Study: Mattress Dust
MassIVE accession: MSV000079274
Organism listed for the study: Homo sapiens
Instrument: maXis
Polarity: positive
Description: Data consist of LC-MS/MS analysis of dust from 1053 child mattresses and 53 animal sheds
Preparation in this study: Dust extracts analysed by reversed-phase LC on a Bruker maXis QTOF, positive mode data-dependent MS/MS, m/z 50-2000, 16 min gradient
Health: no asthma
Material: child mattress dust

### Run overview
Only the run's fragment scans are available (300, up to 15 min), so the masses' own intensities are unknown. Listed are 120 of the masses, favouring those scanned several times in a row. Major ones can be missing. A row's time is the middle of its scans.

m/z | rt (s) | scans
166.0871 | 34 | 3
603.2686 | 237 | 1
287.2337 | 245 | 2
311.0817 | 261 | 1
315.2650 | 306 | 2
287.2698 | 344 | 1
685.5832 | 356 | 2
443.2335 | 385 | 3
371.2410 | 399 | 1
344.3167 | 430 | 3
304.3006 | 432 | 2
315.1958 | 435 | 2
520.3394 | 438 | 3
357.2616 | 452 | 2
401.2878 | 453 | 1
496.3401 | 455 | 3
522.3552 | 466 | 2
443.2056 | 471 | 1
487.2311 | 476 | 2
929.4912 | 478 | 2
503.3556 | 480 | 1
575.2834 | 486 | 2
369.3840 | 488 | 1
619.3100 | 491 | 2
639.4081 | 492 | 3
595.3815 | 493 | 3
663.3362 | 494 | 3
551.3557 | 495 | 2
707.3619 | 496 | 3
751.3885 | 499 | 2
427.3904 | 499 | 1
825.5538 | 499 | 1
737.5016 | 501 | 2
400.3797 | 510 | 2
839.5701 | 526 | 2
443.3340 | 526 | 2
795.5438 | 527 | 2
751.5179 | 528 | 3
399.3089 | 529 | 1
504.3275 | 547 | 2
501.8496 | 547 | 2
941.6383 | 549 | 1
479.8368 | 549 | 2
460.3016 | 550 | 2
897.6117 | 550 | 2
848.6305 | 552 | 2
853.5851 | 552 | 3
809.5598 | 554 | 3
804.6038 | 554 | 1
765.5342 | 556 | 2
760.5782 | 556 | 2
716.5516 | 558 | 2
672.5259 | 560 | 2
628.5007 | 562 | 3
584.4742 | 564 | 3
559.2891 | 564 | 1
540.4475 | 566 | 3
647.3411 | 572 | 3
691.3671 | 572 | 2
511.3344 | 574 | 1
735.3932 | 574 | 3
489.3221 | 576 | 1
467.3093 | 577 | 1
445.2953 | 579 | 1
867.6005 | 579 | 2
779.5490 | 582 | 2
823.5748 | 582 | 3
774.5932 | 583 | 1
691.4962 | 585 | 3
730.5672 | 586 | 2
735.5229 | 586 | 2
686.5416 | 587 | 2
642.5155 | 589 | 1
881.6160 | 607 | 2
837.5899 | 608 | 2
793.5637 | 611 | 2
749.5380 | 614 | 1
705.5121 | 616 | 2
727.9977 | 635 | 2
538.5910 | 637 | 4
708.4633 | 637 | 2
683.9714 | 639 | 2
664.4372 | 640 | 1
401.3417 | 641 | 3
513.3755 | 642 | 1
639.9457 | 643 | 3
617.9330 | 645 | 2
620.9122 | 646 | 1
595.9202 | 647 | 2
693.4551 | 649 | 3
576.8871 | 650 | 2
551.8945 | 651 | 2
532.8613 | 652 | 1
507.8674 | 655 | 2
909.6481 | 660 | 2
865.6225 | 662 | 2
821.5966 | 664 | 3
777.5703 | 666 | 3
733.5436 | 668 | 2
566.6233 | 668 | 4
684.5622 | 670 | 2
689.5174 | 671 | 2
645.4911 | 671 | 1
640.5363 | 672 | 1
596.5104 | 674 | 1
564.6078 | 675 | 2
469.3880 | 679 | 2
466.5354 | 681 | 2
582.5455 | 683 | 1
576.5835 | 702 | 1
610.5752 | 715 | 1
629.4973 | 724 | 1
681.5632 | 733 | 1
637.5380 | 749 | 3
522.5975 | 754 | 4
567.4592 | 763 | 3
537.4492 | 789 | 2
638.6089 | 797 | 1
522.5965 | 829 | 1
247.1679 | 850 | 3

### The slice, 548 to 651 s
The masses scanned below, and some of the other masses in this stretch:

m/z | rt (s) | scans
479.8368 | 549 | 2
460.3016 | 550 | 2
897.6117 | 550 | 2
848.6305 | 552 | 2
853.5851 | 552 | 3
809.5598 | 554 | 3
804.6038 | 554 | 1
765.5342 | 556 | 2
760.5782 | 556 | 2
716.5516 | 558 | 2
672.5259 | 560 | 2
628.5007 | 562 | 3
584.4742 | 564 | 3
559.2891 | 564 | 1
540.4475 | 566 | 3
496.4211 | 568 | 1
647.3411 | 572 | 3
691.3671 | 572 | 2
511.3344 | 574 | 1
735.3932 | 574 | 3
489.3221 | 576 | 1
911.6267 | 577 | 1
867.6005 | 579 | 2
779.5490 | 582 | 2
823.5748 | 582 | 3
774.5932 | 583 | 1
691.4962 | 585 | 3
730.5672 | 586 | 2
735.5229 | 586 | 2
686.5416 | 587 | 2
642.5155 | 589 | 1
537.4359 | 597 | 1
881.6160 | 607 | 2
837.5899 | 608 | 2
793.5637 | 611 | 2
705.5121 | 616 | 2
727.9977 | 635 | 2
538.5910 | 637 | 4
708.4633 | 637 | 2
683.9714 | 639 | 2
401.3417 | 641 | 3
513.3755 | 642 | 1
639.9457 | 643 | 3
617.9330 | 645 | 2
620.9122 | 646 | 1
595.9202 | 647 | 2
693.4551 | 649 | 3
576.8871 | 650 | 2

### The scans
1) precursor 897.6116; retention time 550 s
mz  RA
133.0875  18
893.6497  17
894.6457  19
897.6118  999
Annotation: Composition C44H90NaO16+; not identified further. Another ion of the same compound would help confirm this.

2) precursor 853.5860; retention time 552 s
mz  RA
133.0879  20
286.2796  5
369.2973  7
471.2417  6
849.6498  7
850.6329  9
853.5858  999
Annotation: Composition C42H86NaO15+; not identified further. Another ion of the same compound would help confirm this.

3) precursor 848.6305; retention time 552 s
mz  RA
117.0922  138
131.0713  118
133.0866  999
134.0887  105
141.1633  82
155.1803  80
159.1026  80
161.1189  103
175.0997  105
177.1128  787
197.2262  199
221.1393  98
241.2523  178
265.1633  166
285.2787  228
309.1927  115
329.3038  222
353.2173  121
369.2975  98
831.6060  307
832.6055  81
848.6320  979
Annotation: Best ion formula, uncertain: C42H90NO15+.
Peak assignments:
117.0922 = C6H13O2+
131.0713 = C6H11O3+
141.1633 = C10H21+
155.1803 = C11H23+
159.1026 = C8H15O3+
161.1189 = C8H17O3+
177.1128 = C8H17O4+
197.2262 = C14H29+
221.1393 = C10H21O5+
241.2523 = C16H33O+
265.1633 = C12H25O6+
285.2787 = C18H37O2+
309.1927 = C14H29O7+
329.3038 = C20H41O3+
353.2173 = C16H33O8+
369.2975 = C22H41O4+
831.6060 = C42H87O15+ (NH3 lost)
832.6055 = C41H86NO15+ (CH4 lost)
848.6320 = C42H90NO15+ (precursor)
Candidates for C42H86O15 [M+NH4]+, with the chance of each:
21% CCCCCCCCCCCCCCOCCOCCOCCOCCOCCOCCOCCOCCOCCOCCOCCOCCOCCOCCO
79% none of these

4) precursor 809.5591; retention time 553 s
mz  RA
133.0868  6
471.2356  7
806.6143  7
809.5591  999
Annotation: Composition C40H82NaO14+; not identified further. Another ion of the same compound would help confirm this.

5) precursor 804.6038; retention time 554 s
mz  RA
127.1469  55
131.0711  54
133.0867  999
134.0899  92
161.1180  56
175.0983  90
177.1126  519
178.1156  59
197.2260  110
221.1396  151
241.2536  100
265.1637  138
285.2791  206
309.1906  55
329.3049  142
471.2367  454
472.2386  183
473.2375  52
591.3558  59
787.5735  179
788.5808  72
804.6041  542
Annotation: [M+NH4]+ of C40H82O14; a weak lead is CCCCCCCCCCCCCCOCCOCCOCCOCCOCCOCCOCCOCCOCCOCCOCCOCCOCCO or something close to it. Class: Organooxygen compounds.
Peak assignments:
127.1469 = C9H19+
131.0711 = C6H11O3+
161.1180 = C8H17O3+
177.1126 = C8H17O4+
197.2260 = C14H29+
221.1396 = C10H21O5+
241.2536 = C16H33O+
265.1637 = C12H25O6+
285.2791 = C18H37O2+
309.1906 = C14H29O7+
329.3049 = C20H41O3+
591.3558 = C26H55O14+
787.5735 = C40H83O14+ (NH3 lost)
788.5808 = C39H82NO14+ (CH4 lost)
804.6041 = C40H86NO14+ (precursor)
Candidates for C40H82O14 [M+NH4]+, with the chance of each:
37% CCCCCCCCCCCCCCOCCOCCOCCOCCOCCOCCOCCOCCOCCOCCOCCOCCOCCO
63% none of these

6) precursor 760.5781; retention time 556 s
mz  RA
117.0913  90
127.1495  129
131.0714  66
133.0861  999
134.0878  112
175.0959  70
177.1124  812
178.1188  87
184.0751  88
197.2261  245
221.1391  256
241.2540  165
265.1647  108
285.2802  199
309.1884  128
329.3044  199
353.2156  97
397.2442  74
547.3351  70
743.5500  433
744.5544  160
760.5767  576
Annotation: [M+NH4]+ of C38H78O13; a weak lead is CCCCCCCCCCCCCCOCCOCCOCCOCCOCCOCCOCCOCCOCCOCCOCCOCCO or something close to it. Class: Organooxygen compounds.
Peak assignments:
117.0913 = C6H13O2+
127.1495 = C9H19+
131.0714 = C6H11O3+
175.0959 = C8H15O4+
177.1124 = C8H17O4+
184.0751 = C12H10NO+
197.2261 = C14H29+
221.1391 = C10H21O5+
241.2540 = C16H33O+
265.1647 = C12H25O6+
285.2802 = C18H37O2+
309.1884 = C14H29O7+
329.3044 = C20H41O3+
353.2156 = C16H33O8+
397.2442 = C18H37O9+
547.3351 = C24H51O13+
743.5500 = C38H79O13+ (NH3 lost)
760.5767 = C38H82NO13+ (precursor)
Candidates for C38H78O13 [M+NH4]+, with the chance of each:
38% CCCCCCCCCCCCCCOCCOCCOCCOCCOCCOCCOCCOCCOCCOCCOCCOCCO
62% none of these

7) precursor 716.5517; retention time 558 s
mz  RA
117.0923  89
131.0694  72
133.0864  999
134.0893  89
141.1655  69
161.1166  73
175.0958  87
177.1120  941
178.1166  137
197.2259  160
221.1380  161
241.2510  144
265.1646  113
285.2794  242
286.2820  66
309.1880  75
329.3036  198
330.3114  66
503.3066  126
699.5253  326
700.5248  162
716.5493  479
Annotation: Ion C36H78NO12+, likely [M+NH4]+ of C36H74O12; structure open. Class: Organooxygen compounds.
Peak assignments:
117.0923 = C6H13O2+
131.0694 = C6H11O3+
141.1655 = C10H21+
161.1166 = C8H17O3+
175.0958 = C8H15O4+
177.1120 = C8H17O4+
197.2259 = C14H29+
221.1380 = C10H21O5+
241.2510 = C16H33O+
265.1646 = C12H25O6+
285.2794 = C18H37O2+
329.3036 = C20H41O3+
503.3066 = C22H47O12+
699.5253 = C36H75O12+ (NH3 lost)
700.5248 = C35H74NO12+ (CH4 lost)
716.5493 = C36H78NO12+ (precursor)
Candidates for C36H74O12 [M+NH4]+, with the chance of each:
43% CCCCCCCCCCCCCCOCCOCCOCCOCCOCCOCCOCCOCCOCCOCCOCCO
57% none of these

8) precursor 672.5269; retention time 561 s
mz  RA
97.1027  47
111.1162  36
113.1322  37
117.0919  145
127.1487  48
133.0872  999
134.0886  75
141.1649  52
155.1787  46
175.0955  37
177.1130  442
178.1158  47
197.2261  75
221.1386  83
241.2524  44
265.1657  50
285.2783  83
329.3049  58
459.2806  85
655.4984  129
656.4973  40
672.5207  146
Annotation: [M+NH4]+ of C34H70O11; a weak lead is CCCCCCCCCCCCCCOCCOCCOCCOCCOCCOCCOCCOCCOCCOCCO or something close to it. Class: Organooxygen compounds.
Peak assignments:
97.1027 = C7H13+
117.0919 = C6H13O2+
127.1487 = C9H19+
141.1649 = C10H21+
155.1787 = C11H23+
177.1130 = C8H17O4+
197.2261 = C14H29+
221.1386 = C10H21O5+
241.2524 = C16H33O+
265.1657 = C12H25O6+
285.2783 = C18H37O2+
329.3049 = C20H41O3+
459.2806 = C20H43O11+
655.4984 = C34H71O11+ (NH3 lost)
656.4973 = C33H70NO11+ (CH4 lost)
672.5207 = C34H74NO11+ (precursor)

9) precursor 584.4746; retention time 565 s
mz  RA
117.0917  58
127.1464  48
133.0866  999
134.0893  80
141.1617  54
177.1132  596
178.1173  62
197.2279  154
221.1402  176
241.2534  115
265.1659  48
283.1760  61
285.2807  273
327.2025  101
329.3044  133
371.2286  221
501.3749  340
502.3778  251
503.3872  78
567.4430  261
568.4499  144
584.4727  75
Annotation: [M+NH4]+ of C30H62O9; a weak lead is CCCCCCCCCCCCCCOCCOCCOCCOCCOCCOCCOCCOCCO or something close to it.
Peak assignments:
117.0917 = C6H13O2+
127.1464 = C9H19+
177.1132 = C8H17O4+
197.2279 = C14H29+
221.1402 = C10H21O5+
241.2534 = C16H33O+
265.1659 = C12H25O6+
283.1760 = C12H27O7+
285.2807 = C18H37O2+
327.2025 = C14H31O8+
371.2286 = C16H35O9+
567.4430 = C30H63O9+ (NH3 lost)
584.4727 = C30H66NO9+ (precursor)

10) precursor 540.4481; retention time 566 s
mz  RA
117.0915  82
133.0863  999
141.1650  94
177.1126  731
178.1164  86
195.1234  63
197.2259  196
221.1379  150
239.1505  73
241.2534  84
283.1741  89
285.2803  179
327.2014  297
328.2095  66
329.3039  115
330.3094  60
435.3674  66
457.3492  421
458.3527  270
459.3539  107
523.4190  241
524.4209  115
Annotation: Ion C28H62NO8+, likely [M+NH4]+ of C28H58O8; structure open. Class: Organooxygen compounds. A better scan would help confirm this.
Peak assignments:
117.0915 = C6H13O2+
141.1650 = C10H21+
195.1234 = C8H19O5+
197.2259 = C14H29+
239.1505 = C10H23O6+
241.2534 = C16H33O+
283.1741 = C12H27O7+
285.2803 = C18H37O2+
327.2014 = C14H31O8+
435.3674 = C24H51O6+
523.4190 = C28H59O8+ (NH3 lost)
Candidates for C28H58O8 [M+NH4]+, with the chance of each:
36% CCCCCCCCCCCCCCOCCOCCOCCOCCOCCOCCOCCO
64% none of these

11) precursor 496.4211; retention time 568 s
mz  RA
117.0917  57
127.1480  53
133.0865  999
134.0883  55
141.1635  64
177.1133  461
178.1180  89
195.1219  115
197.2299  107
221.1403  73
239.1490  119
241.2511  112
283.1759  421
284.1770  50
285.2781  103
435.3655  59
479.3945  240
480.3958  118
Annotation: Ion C26H58NO7+, likely [M+NH4]+ of C26H54O7; structure open. Class: Organooxygen compounds. A better scan would help confirm this.
Peak assignments:
117.0917 = C6H13O2+
127.1480 = C9H19+
141.1635 = C10H21+
195.1219 = C8H19O5+
239.1490 = C10H23O6+
241.2511 = C16H33O+
283.1759 = C12H27O7+
435.3655 = C24H51O6+ (C2H7NO lost)
479.3945 = C26H55O7+ (NH3 lost)
Candidates for C26H54O7 [M+NH4]+, with the chance of each:
35% 3,6,9,12,15,18-Hexaoxadotriacontan-1-ol, CCCCCCCCCCCCCCOCCOCCOCCOCCOCCOCCO
6% CCCCCCCCCCCCC(C)OCCOCCOCCOCCOCCOCCO (in silico)
59% none of these

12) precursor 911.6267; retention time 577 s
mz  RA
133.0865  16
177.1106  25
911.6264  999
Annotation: Ion C45H92NaO16+, likely [M+Na]+ of C45H92O16; structure open. Another ion of the same compound would help confirm this.
Peak assignments:
177.1106 = C8H17O4+
911.6264 = C45H92NaO16+ (precursor)

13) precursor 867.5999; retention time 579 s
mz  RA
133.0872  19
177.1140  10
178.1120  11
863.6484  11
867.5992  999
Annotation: [M+Na]+ of C43H88O15; a weak lead is CCCCCCCCCCCCCCCOCCOCCOCCOCCOCCOCCOCCOCCOCCOCCOCCOCCOCCOCCO or something close to it. A better scan would help confirm this.
Peak assignments:
177.1140 = C8H17O4+
867.5992 = C43H88NaO15+ (precursor)

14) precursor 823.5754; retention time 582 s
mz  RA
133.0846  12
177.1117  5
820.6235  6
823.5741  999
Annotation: Ion C41H84NaO14+, likely [M+Na]+ of C41H84O14; structure open. Class: Organooxygen compounds. Another ion of the same compound would help confirm this.
Peak assignments:
177.1117 = C8H17O4+
823.5741 = C41H84NaO14+ (precursor)

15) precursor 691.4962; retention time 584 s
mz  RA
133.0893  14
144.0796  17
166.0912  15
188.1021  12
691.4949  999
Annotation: Ion C35H72NaO11+, likely [M+Na]+ of C35H72O11; structure open. A better scan would help confirm this.
Candidates for C35H72O11 [M+Na]+, with the chance of each:
32% CCCCCCCCCCCCCCCOCCOCCOCCOCCOCCOCCOCCOCCOCCOCCO
6% CCCCCCCCCCCCCOCCOCCOCCOCCOCCOCCOCCOCCOCCOCCOCC
3% CCCCCCCCCCCCOCC(C)OCC(C)OCC(C)OCCOCCOCCOCCOCCOCCOCCO
59% none of these

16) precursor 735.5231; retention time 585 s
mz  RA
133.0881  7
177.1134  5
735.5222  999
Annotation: Composition C37H76NaO12+; not identified further. Another ion of the same compound would help confirm this.

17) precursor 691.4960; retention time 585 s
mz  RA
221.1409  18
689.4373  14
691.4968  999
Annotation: Best ion formula, uncertain: C35H72NaO11+. Another ion of the same compound would help confirm this.

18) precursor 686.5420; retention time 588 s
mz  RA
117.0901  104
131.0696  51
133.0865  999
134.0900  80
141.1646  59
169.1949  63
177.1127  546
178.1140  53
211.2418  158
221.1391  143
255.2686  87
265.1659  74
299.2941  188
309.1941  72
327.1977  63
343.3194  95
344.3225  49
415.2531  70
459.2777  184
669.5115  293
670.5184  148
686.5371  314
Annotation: Comes out with scan 15, and together they fit one molecule, C35H72O11, as [M+Na]+ there and [M+NH4]+ here. The ion is then C35H76NO11+.
Peak assignments:
117.0901 = C6H13O2+
131.0696 = C6H11O3+
141.1646 = C10H21+
169.1949 = C12H25+
177.1127 = C8H17O4+
211.2418 = C15H31+
221.1391 = C10H21O5+
255.2686 = C17H35O+
265.1659 = C12H25O6+
299.2941 = C19H39O2+
343.3194 = C21H43O3+
415.2531 = C18H39O10+
459.2777 = C20H43O11+
669.5115 = C35H73O11+ (NH3 lost)
686.5371 = C35H76NO11+ (precursor)
Candidates for C35H72O11 [M+NH4]+, with the chance of each:
33% CCCCCCCCCCCCCCCOCCOCCOCCOCCOCCOCCOCCOCCOCCOCCO
67% none of these

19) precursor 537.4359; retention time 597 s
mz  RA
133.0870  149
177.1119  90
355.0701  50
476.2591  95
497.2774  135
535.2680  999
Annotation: Best ion formula, uncertain: C29H61O8+. A better scan would help confirm this. Some main peaks are unassigned, so the spectrum may be mixed.

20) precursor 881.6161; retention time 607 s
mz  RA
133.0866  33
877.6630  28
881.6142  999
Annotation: [M+Na]+ of C44H90O15; a weak lead is CCCCCCCCCCCCCCCCOCCOCCOCCOCCOCCOCCOCCOCCOCCOCCOCCOCCOCCOCCO or something close to it. Another ion of the same compound would help confirm this.

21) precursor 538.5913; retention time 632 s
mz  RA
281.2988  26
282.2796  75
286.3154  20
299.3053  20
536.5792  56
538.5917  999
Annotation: Best ion formula, uncertain: C36H76NO+.

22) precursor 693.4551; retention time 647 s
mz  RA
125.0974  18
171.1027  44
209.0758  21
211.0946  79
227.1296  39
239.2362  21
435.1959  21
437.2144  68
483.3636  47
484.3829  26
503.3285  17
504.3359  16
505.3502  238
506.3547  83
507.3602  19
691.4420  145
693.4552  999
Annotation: Best ion formula, uncertain: C37H66NaO10+.
Peak assignments:
125.0974 = C8H13O+
171.1027 = C9H15O3+
227.1296 = C12H19O4+
239.2362 = C16H31O+
435.1959 = C21H32NaO8+
437.2144 = C21H34NaO8+
503.3285 = C28H48NaO6+
693.4552 = C37H66NaO10+ (precursor)

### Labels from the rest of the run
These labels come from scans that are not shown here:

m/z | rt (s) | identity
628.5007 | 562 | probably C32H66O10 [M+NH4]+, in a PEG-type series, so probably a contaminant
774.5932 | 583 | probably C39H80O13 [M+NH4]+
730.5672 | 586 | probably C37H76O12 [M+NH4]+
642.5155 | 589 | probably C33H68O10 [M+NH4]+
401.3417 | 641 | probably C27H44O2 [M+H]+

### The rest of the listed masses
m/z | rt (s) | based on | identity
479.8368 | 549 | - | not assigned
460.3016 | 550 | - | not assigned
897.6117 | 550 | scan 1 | probably C44H90NaO16+
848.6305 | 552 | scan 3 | tentatively C42H90NO15+, in a PEG-type series, so probably a contaminant
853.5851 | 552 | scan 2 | probably C42H86NaO15+
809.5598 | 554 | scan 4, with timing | probably [M+Na]+ of the molecule that gives 804.6038 (C40H82O14), usually a lab contaminant
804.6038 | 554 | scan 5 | tentatively CCCCCCCCCCCCCCOCCOCCOCCOCCOCCOCCOCCOCCOCCOCCOCCOCCOCCO or an isomer, C40H82O14 [M+NH4]+, usually a lab contaminant
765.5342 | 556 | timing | probably [M+Na]+ of the molecule that gives 760.5782 (C38H78O13), usually a lab contaminant
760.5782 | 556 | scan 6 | tentatively CCCCCCCCCCCCCCOCCOCCOCCOCCOCCOCCOCCOCCOCCOCCOCCOCCO or an isomer, C38H78O13 [M+NH4]+, usually a lab contaminant
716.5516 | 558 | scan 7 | probably C36H74O12 [M+NH4]+, in a PEG-type series, so probably a contaminant
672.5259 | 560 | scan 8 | tentatively CCCCCCCCCCCCCCOCCOCCOCCOCCOCCOCCOCCOCCOCCOCCO or an isomer, C34H70O11 [M+NH4]+, usually a lab contaminant
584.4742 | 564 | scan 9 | tentatively CCCCCCCCCCCCCCOCCOCCOCCOCCOCCOCCOCCOCCO or an isomer, C30H62O9 [M+NH4]+, usually a lab contaminant
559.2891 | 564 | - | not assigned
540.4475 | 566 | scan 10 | probably C28H58O8 [M+NH4]+, in a PEG-type series, so probably a contaminant
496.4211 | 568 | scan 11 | probably C26H54O7 [M+NH4]+, in a PEG-type series, so probably a contaminant
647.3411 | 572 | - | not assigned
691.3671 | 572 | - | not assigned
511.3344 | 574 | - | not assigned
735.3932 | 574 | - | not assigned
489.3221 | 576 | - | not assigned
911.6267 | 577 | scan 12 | probably C45H92O16 [M+Na]+
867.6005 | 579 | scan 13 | tentatively CCCCCCCCCCCCCCCOCCOCCOCCOCCOCCOCCOCCOCCOCCOCCOCCOCCOCCOCCO or an isomer, C43H88O15 [M+Na]+, usually a lab contaminant
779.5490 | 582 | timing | probably [M+Na]+ of the molecule that gives 774.5932 (C39H80O13)
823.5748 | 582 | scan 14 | probably C41H84O14 [M+Na]+
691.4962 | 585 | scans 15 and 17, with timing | probably [M+Na]+ of the molecule that gives 686.5416 (C35H72O11)
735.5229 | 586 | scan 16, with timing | probably [M+Na]+ of the molecule that gives 730.5672 (C37H76O12)
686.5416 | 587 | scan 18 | probably C35H72O11 [M+NH4]+
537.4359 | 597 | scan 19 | tentatively C29H61O8+ (the spectrum may be mixed)
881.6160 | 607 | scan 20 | tentatively CCCCCCCCCCCCCCCCOCCOCCOCCOCCOCCOCCOCCOCCOCCOCCOCCOCCOCCOCCO or an isomer, C44H90O15 [M+Na]+, usually a lab contaminant
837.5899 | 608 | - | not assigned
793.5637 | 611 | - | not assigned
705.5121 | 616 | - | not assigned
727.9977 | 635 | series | likely an ethoxylated polymer, one of a series 44.026 Da apart in neutral mass
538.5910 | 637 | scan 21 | tentatively C36H76NO+
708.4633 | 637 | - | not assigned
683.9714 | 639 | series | likely an ethoxylated polymer, one of a series 44.026 Da apart in neutral mass
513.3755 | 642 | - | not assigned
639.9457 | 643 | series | likely an ethoxylated polymer, one of a series 44.026 Da apart in neutral mass
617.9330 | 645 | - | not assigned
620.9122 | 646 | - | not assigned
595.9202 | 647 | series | likely an ethoxylated polymer, one of a series 44.026 Da apart in neutral mass
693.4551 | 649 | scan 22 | tentatively C37H66NaO10+
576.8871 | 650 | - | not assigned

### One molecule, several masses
- At 554 s, 2 masses probably come from one molecule, tentatively CCCCCCCCCCCCCCOCCOCCOCCOCCOCCOCCOCCOCCOCCOCCOCCOCCOCCO or an isomer (C40H82O14), usually a lab contaminant: 804.6038 [M+NH4]+ and 809.5598 [M+Na]+.
- At 556 s, 2 masses probably come from one molecule, tentatively CCCCCCCCCCCCCCOCCOCCOCCOCCOCCOCCOCCOCCOCCOCCOCCOCCO or an isomer (C38H78O13), usually a lab contaminant: 760.5782 [M+NH4]+ and 765.5342 [M+Na]+.
- At 583 s, 2 masses probably come from one molecule, C39H80O13: 774.5932 [M+NH4]+ and 779.5490 [M+Na]+.
- At 586 s, 2 masses probably come from one molecule, C37H76O12: 730.5672 [M+NH4]+ and 735.5229 [M+Na]+.
- At 587 s, 2 masses probably come from one molecule, C35H72O11: 686.5416 [M+NH4]+ and 691.4962 [M+Na]+.